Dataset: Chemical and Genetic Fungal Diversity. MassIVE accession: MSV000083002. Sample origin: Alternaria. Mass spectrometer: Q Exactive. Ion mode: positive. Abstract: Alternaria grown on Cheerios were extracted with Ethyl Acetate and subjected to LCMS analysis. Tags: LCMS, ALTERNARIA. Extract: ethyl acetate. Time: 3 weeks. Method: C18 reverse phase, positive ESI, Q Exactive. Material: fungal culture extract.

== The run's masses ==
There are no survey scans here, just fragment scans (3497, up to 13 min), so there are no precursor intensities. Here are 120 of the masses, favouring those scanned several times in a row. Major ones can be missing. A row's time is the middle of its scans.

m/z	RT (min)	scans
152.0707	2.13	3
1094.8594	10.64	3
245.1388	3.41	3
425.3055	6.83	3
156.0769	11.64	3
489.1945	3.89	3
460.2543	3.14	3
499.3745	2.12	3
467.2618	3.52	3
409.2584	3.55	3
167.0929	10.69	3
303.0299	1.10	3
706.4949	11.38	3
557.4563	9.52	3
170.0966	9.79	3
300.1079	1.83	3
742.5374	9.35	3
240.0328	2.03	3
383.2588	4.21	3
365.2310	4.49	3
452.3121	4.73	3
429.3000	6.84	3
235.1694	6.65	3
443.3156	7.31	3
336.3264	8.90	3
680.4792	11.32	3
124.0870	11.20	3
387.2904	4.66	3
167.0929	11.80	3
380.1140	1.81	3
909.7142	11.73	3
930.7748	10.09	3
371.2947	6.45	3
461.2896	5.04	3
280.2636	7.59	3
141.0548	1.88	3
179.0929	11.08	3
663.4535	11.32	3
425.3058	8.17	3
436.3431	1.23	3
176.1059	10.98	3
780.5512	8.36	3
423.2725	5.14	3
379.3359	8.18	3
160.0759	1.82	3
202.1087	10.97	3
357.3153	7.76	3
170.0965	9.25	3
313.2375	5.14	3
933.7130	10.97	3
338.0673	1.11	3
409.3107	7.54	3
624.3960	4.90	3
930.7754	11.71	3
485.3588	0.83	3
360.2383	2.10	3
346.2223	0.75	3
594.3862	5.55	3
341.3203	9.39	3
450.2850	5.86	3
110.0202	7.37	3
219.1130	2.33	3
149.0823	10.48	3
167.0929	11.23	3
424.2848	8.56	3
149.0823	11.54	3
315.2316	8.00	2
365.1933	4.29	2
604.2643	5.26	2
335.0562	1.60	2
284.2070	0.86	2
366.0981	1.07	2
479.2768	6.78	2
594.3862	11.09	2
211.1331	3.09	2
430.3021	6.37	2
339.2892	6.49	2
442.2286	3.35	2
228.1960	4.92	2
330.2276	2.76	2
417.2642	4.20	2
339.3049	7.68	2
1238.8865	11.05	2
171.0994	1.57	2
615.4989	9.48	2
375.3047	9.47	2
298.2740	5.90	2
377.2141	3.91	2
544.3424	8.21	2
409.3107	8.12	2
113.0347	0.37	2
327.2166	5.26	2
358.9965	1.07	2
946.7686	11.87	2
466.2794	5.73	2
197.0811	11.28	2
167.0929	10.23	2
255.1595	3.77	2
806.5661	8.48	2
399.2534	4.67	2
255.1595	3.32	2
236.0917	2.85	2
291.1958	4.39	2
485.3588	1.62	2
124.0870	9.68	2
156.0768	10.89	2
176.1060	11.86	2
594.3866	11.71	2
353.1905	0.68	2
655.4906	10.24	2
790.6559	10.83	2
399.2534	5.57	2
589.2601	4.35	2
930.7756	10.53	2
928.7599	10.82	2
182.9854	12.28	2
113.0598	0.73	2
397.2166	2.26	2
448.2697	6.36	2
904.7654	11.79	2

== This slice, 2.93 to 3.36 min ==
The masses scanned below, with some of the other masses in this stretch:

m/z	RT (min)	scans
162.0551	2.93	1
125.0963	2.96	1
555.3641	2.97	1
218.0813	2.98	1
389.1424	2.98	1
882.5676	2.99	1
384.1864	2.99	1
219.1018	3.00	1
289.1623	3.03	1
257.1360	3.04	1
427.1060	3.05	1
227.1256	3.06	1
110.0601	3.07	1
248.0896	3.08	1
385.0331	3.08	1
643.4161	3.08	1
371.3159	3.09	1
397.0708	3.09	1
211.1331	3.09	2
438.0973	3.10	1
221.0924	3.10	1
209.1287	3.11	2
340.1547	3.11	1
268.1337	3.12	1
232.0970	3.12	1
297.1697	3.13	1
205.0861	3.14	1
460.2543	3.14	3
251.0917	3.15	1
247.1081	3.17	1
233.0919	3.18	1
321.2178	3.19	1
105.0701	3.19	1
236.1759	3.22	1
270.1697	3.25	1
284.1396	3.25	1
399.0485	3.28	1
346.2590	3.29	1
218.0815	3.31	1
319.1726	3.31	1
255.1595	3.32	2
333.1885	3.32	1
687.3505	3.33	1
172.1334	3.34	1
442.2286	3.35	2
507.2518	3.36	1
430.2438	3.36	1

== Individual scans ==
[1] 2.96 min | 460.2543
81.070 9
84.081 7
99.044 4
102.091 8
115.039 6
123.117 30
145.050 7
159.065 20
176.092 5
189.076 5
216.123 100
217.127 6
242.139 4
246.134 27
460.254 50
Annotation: Tentative composition C22H38NO9+. Estimated probability 0.75.
Peak assignments: 81.070 C6H9+; 84.081 C5H10N+; 99.044 C5H7O2+; 102.091 C5H12NO+; 115.039 C5H7O3+; 145.050 C6H9O4+; 159.065 C7H11O4+; 176.092 C7H14NO4+; 189.076 C8H13O5+; 216.123 C10H18NO4+; 242.139 C12H20NO4+; 246.134 C11H20NO5+; 460.254 C22H38NO9+ (precursor)

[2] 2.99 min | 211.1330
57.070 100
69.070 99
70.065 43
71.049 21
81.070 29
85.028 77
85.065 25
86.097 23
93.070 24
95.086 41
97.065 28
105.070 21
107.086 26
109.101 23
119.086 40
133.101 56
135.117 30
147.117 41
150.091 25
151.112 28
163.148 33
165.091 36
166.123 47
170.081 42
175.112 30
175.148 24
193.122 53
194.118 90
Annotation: Losses from the precursor: H2O to 193.122, 2 H2O to 175.112, C2H6O to 165.091, CH2O2 + H2O to 147.117. By mass alone: 166.123 C10H16NO+, 163.148 C12H19+, 151.112 C10H15O+, 147.117 C11H15+, 135.117 C10H15+, 119.086 C9H11+, 109.101 C8H13+, 107.086 C8H11+, 105.070 C8H9+, 97.065 C6H9O+, 95.086 C7H11+, 93.070 C7H9+, 86.097 C5H12N+, 85.065 C5H9O+, 85.028 C4H5O2+, 81.070 C6H9+, 71.049 C4H7O+, 69.070 C5H9+, 57.070 C4H9+. Possible markers: 86.097 (leucine or isoleucine immonium). Formula: undetermined. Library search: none.

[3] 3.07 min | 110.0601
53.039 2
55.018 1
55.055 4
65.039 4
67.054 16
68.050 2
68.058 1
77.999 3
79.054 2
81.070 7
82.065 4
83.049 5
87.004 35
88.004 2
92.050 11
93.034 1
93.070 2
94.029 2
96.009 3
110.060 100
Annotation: Ion C6H8NO+, likely [M+H]+ of C6H7NO; structure open. Estimated probability 0.91.
Possible structures for C6H7NO [M+H]+ (probability): 0.05 2-aminophenol, Nc1ccccc1O; 0.04 2-methyl-4-oxopent-2-enenitrile, CC(=O)C=C(C)C#N; 0.03 3-oxocyclopentanecarbonitrile, N#CC1CCC(=O)C1; 0.88 not listed
Peak assignments: 53.039 C4H5+ (loss of C2H3NO); 55.018 C3H3O+ (loss of C3H5N); 55.055 C4H7+ (loss of C2HNO); 65.039 C5H5+ (loss of CH3NO); 67.054 C5H7+ (loss of HNCO); 68.050 C4H6N+ (loss of C2H2O); 82.065 C5H8N+ (loss of CO); 83.049 C5H7O+ (loss of HCN); 92.050 C6H6N+ (loss of H2O); 93.034 C6H5O+ (loss of NH3); 94.029 C5H4NO+ (loss of CH4); 110.060 C6H8NO+ (precursor)

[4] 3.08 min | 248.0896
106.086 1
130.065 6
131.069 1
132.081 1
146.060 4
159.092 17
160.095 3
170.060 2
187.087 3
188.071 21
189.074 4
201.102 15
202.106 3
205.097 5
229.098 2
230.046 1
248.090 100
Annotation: Ion formula C11H15NNaO4+; adduct and structure open. Another ion of the same compound would help confirm this.

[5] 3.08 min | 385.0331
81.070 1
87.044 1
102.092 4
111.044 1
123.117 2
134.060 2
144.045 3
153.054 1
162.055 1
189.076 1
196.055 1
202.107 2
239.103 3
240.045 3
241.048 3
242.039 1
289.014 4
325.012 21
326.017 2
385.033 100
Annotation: Tentative composition C14H16Cl2N2NaO5+. Another ion of the same compound would help confirm this. Estimated probability 0.65.
Peak assignments: 81.070 C6H9+; 87.044 C4H7O2+; 102.092 C5H12NO+; 111.044 C6H7O2+; 134.060 C8H8NO+; 144.045 C9H6NO+; 153.054 C8H9O3+; 162.055 C9H8NO2+; 202.107 C9H16NO4+; 239.103 C11H15N2O4+; 241.048 C12H10NaO4+; 289.014 C11H11Cl2N2O3+ (loss of C3H5NaO2); 325.012 C12H12Cl2N2NaO3+ (loss of C2H4O2); 385.033 C14H16Cl2N2NaO5+ (precursor)

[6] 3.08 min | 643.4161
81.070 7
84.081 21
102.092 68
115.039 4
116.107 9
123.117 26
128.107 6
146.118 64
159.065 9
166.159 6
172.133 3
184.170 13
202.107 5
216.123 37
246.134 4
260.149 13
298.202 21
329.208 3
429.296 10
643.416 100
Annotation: Tentative composition C33H59N2O10+. Estimated probability 0.59.
Peak assignments: 81.070 C6H9+; 84.081 C5H10N+; 102.092 C5H12NO+; 115.039 C5H7O3+; 116.107 C6H14NO+; 128.107 C7H14NO+; 146.118 C7H16NO2+; 159.065 C7H11O4+; 166.159 C11H20N+; 172.133 C9H18NO2+; 184.170 C11H22NO+; 202.107 C9H16NO4+; 216.123 C10H18NO4+; 246.134 C11H20NO5+; 260.149 C12H22NO5+; 298.202 C16H28NO4+; 329.208 C16H29N2O5+; 429.296 C22H41N2O6+; 643.416 C33H59N2O10+ (precursor)

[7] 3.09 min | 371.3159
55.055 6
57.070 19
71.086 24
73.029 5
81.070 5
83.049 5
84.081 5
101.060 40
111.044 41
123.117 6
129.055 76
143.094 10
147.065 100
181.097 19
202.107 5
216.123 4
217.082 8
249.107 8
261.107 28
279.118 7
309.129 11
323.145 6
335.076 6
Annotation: Tentative: Di(2-ethylhexyl) adipate (C22H42O4, [M+H]+), CCCCC(CC)COC(=O)CCCCC(=O)OCC(CC)CCCC, or a close isomer. Belongs to Fatty Acyls.
Peak assignments: 55.055 C4H7+; 57.070 C4H9+; 71.086 C5H11+; 101.060 C5H9O2+; 111.044 C6H7O2+; 129.055 C6H9O3+; 147.065 C6H11O4+

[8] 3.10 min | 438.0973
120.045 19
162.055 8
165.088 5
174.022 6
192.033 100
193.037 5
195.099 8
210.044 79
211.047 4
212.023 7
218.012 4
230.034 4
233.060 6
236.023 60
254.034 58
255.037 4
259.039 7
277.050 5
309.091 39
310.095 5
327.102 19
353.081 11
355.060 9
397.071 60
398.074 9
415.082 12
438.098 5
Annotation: Reads as calcium adduct ion (CaC14H26N2O9S+). Estimated probability 0.51.

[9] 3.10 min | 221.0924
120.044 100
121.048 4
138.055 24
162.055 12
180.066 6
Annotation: Ion formula C11H13N2O3+; adduct and structure open. Another ion of the same compound would help confirm this. Estimated probability 0.91.
Peak assignments: 120.044 C7H6NO+; 138.055 C7H8NO2+ (loss of C4H5NO); 162.055 C9H8NO2+ (loss of C2H5NO); 180.066 C9H10NO3+ (loss of C2H3N)

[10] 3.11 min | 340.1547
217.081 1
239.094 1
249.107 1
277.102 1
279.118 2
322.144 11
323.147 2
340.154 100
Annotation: Tentative composition C20H22NO4+. Estimated probability 0.53.
Peak assignments: 322.144 C20H20NO3+ (loss of H2O); 340.154 C20H22NO4+ (precursor)

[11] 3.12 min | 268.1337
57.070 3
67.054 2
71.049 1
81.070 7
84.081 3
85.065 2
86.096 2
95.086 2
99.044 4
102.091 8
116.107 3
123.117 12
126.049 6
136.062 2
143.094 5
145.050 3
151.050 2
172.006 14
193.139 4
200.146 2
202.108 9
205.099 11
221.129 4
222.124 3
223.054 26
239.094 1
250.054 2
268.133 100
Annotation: Tentative composition C17H18NO2+. A better scan would help confirm this.

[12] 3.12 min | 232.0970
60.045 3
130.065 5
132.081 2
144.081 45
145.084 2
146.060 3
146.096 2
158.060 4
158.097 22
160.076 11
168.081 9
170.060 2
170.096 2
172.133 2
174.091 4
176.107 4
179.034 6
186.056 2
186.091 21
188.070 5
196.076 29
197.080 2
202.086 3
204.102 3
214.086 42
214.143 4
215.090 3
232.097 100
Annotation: Ion C13H14NO3+, likely [M+H]+ of C13H13NO3; structure open. Estimated probability 0.83.
Peak assignments: 60.045 C2H6NO+; 130.065 C9H8N+; 132.081 C9H10N+; 144.081 C10H10N+ (loss of C3H4O3); 146.060 C9H8NO+ (loss of C4H6O2); 146.096 C10H12N+ (loss of C3H2O3); 158.060 C10H8NO+ (loss of C3H6O2); 158.097 C11H12N+ (loss of C2H2O3); 160.076 C10H10NO+ (loss of C3H4O2); 168.081 C12H10N+ (loss of CH2O2 + H2O); 170.060 C11H8NO+ (loss of C2H6O2); 170.096 C12H12N+ (loss of CH2O3); 174.091 C11H12NO+ (loss of C2H2O2); 176.107 C11H14NO+ (loss of C2O2); 186.056 C11H8NO2+ (loss of C2H6O); 186.091 C12H12NO+ (loss of CH2O2); 188.070 C11H10NO2+ (loss of C2H4O); 196.076 C13H10NO+ (loss of 2 H2O); 202.086 C12H12NO2+ (loss of CH2O); 204.102 C12H14NO2+ (loss of CO); 214.086 C13H12NO2+ (loss of H2O); 232.097 C13H14NO3+ (precursor)

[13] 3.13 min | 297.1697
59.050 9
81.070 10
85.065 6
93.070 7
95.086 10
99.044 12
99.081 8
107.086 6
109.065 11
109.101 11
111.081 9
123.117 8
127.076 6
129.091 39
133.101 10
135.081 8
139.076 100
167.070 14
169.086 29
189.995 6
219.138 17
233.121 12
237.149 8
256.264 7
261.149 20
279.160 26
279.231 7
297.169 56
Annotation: Ion formula C16H25O5+; adduct and structure open. Estimated probability 0.98.
Peak assignments: 59.050 C3H7O+; 81.070 C6H9+; 85.065 C5H9O+; 93.070 C7H9+; 95.086 C7H11+; 99.044 C5H7O2+; 99.081 C6H11O+; 107.086 C8H11+; 109.065 C7H9O+; 109.101 C8H13+; 111.081 C7H11O+; 127.076 C7H11O2+; 129.091 C7H13O2+; 135.081 C9H11O+; 139.076 C8H11O2+; 167.070 C9H11O3+; 169.086 C9H13O3+; 219.138 C14H19O2+ (loss of C2H6O3); 237.149 C14H21O3+ (loss of C2H4O2); 261.149 C16H21O3+ (loss of 2 H2O); 279.160 C16H23O4+ (loss of H2O); 297.169 C16H25O5+ (precursor)

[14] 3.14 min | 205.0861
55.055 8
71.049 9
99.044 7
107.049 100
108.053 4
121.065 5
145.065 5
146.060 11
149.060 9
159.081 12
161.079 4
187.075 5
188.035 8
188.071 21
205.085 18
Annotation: Ion formula C12H13O3+; adduct and structure open. Estimated probability 1.00.
Peak assignments: 55.055 C4H7+; 71.049 C4H7O+; 99.044 C5H7O2+; 107.049 C7H7O+ (loss of C5H6O2); 121.065 C8H9O+ (loss of C4H4O2); 145.065 C10H9O+ (loss of C2H4O2); 149.060 C9H9O2+ (loss of C3H4O); 159.081 C11H11O+ (loss of CH2O2); 187.075 C12H11O2+ (loss of H2O); 205.085 C12H13O3+ (precursor)

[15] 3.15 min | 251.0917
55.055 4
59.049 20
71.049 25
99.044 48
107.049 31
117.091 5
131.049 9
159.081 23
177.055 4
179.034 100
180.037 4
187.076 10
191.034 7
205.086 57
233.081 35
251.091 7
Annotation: Ion C13H15O5+, likely [M+H]+ of C13H14O5; structure open. Estimated probability 0.88.
Peak assignments: 55.055 C4H7+; 59.049 C3H7O+; 71.049 C4H7O+; 99.044 C5H7O2+; 107.049 C7H7O+; 131.049 C9H7O+; 159.081 C11H11O+ (loss of C2H4O4); 177.055 C10H9O3+ (loss of C3H6O2); 179.034 C9H7O4+ (loss of C4H8O); 187.076 C12H11O2+ (loss of CH2O2 + H2O); 191.034 C10H7O4+ (loss of C3H8O); 205.086 C12H13O3+ (loss of CH2O2); 233.081 C13H13O4+ (loss of H2O); 251.091 C13H15O5+ (precursor)

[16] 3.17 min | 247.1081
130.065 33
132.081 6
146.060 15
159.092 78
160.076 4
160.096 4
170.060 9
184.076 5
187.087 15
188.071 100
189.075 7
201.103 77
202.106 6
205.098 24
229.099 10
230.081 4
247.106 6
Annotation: N-Acetyltryptophan, C13H14N2O3, [M+H]+, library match (level 2). SMILES CC(O)=NC(Cc1c[nH]c2ccccc12)C(=O)O. Compound class: Organic acids and derivatives / Carboxylic acids and derivatives.
Peak assignments: 130.065 C9H8N+ indolylmethyl (quinolinium); 132.081 C9H10N+ from *Cc1c[nH]c2ccccc12; 146.060 C9H8NO+; 159.092 C10H11N2+ tryptophan immonium; 160.076 C10H10NO+ (loss of C3H5NO2); 170.060 C11H8NO+ (loss of C2H7NO2); 184.076 C12H10NO+ (loss of CH5NO2); 187.087 C11H11N2O+ (loss of C2H4O2); 188.071 C11H10NO2+ from *C(Cc1c[nH]c2ccccc12)C(=O)O; 201.103 C12H13N2O+ (loss of CH2O2); 205.098 C11H13N2O2+ (loss of C2H2O); 230.081 C13H12NO3+ (loss of NH3); 247.106 C13H15N2O3+ (precursor)

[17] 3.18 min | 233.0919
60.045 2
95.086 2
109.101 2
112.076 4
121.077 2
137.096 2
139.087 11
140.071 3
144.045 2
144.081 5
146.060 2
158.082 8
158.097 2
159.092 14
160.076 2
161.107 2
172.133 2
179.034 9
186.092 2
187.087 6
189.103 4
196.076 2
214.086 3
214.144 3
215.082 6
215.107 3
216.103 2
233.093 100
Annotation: Ion formula C12H13N2O3+; adduct and structure open. Estimated probability 0.99.
Peak assignments: 60.045 C2H6NO+; 112.076 C6H10NO+; 121.077 C7H9N2+; 137.096 C9H13O+ (loss of C3N2O2); 140.071 C7H10NO2+ (loss of C5H3NO); 144.045 C9H6NO+ (loss of C3H7NO2); 144.081 C10H10N+ (loss of C2H3NO3); 146.060 C9H8NO+ (loss of C3H5NO2); 158.097 C11H12N+ (loss of CHNO3); 159.092 C10H11N2+ (loss of C2H2O3); 160.076 C10H10NO+ (loss of C2H3NO2); 161.107 C10H13N2+ (loss of C2O3); 187.087 C11H11N2O+ (loss of CH2O2); 189.103 C11H13N2O+ (loss of CO2); 215.082 C12H11N2O2+ (loss of H2O); 233.093 C12H13N2O3+ (precursor)

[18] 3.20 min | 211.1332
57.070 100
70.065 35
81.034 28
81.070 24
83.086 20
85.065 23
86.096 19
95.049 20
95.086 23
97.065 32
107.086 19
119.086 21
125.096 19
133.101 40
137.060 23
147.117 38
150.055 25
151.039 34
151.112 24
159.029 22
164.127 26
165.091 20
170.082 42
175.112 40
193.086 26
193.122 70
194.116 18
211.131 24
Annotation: Losses from the precursor: H2O to 193.122, 2 H2O to 175.112, C2H4O2 to 151.112, CH2O2 + H2O to 147.117. By mass alone: 151.112 C10H15O+, 147.117 C11H15+, 125.096 C8H13O+, 119.086 C9H11+, 107.086 C8H11+, 97.065 C6H9O+, 95.086 C7H11+, 95.049 C6H7O+, 86.096 C5H12N+, 85.065 C5H9O+, 83.086 C6H11+, 81.070 C6H9+, 81.034 C5H5O+, 57.070 C4H9+. Possible markers: 86.096 (leucine or isoleucine immonium). Formula: undetermined. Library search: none.

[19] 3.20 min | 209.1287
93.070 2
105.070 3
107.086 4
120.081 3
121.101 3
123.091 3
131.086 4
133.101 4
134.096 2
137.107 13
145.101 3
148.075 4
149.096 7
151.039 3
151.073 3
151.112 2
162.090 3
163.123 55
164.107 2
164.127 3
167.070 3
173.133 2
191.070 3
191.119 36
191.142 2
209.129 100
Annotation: Ion formula C11H17N2O2+; adduct and structure open. Estimated probability 0.98.
Peak assignments: 93.070 C7H9+; 105.070 C8H9+; 107.086 C8H11+; 120.081 C8H10N+ (loss of C3H7NO2); 123.091 C7H11N2+ (loss of C4H6O2); 131.086 C10H11+ (loss of CH6N2O2); 134.096 C9H12N+ (loss of C2H5NO2); 137.107 C8H13N2+ (loss of C3H4O2); 148.075 C9H10NO+ (loss of C2H7NO); 149.096 C10H13O+ (loss of CH4N2O); 151.112 C10H15O+ (loss of CH2N2O); 163.123 C10H15N2+ (loss of CH2O2); 164.107 C10H14NO+ (loss of CH3NO); 191.119 C11H15N2O+ (loss of H2O); 209.129 C11H17N2O2+ (precursor)

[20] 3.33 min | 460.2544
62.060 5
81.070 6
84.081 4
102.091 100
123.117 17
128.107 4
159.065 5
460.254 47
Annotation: Tentative composition C22H38NO9+. A better scan would help confirm this. Estimated probability 0.74.
Peak assignments: 62.060 C2H8NO+; 81.070 C6H9+; 84.081 C5H10N+; 102.091 C5H12NO+; 128.107 C7H14NO+; 159.065 C7H11O4+; 460.254 C22H38NO9+ (precursor)

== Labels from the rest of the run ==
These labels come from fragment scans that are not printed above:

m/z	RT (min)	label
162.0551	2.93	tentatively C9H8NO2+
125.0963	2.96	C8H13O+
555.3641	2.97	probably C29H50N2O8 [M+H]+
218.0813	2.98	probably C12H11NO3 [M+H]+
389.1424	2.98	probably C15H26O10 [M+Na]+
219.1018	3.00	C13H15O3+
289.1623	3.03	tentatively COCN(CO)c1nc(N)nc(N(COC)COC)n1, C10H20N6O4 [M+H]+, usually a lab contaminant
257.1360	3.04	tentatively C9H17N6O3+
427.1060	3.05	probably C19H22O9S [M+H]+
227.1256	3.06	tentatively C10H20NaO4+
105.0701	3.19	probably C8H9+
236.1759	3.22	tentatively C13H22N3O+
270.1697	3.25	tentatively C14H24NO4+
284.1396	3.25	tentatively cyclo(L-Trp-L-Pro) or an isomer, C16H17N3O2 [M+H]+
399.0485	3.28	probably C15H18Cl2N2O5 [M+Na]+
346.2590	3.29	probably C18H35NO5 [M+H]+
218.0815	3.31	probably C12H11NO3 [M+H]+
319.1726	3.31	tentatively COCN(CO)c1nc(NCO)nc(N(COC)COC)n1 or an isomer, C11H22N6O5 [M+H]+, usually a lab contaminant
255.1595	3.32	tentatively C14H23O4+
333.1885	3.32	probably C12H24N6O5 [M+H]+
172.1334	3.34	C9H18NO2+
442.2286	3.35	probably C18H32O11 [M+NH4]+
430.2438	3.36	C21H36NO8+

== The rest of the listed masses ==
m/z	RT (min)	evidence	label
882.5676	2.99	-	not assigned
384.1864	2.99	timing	probably [M+NH4]+ of the molecule that gives 389.1424 (C15H26O10)
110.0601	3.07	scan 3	probably C6H7NO [M+H]+
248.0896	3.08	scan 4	probably C11H15NNaO4+
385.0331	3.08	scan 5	tentatively C14H16Cl2N2NaO5+
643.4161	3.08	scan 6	tentatively C33H59N2O10+
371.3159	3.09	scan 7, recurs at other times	tentatively Di(2-ethylhexyl) adipate or an isomer, C22H42O4 [M+H]+, usually a lab contaminant (perhaps background, or a peak's tail)
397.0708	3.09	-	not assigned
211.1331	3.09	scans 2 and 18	not assigned
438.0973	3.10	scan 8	probably a calcium adduct ion
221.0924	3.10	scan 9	probably C11H13N2O3+
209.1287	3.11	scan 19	C11H17N2O2+
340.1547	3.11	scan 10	tentatively C20H22NO4+
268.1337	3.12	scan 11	tentatively C17H18NO2+
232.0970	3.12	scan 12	probably C13H13NO3 [M+H]+
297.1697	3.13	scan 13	C16H25O5+
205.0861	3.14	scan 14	C12H13O3+
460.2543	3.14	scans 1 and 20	tentatively C22H38NO9+
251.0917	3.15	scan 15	probably C13H14O5 [M+H]+
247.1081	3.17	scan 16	putatively N-Acetyltryptophan, C13H14N2O3 [M+H]+
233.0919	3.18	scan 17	C12H13N2O3+
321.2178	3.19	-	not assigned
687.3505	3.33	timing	probably [2M+Na]+ of the molecule that gives 333.1885 (C12H24N6O5)
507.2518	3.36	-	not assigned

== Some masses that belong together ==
- At 2.98 min, 2 masses probably come from one molecule, C15H26O10: 389.1424 [M+Na]+ and 384.1864 [M+NH4]+.
- At 3.32 min, 2 masses probably come from one molecule, C12H24N6O5: 333.1885 [M+H]+ and 687.3505 [2M+Na]+.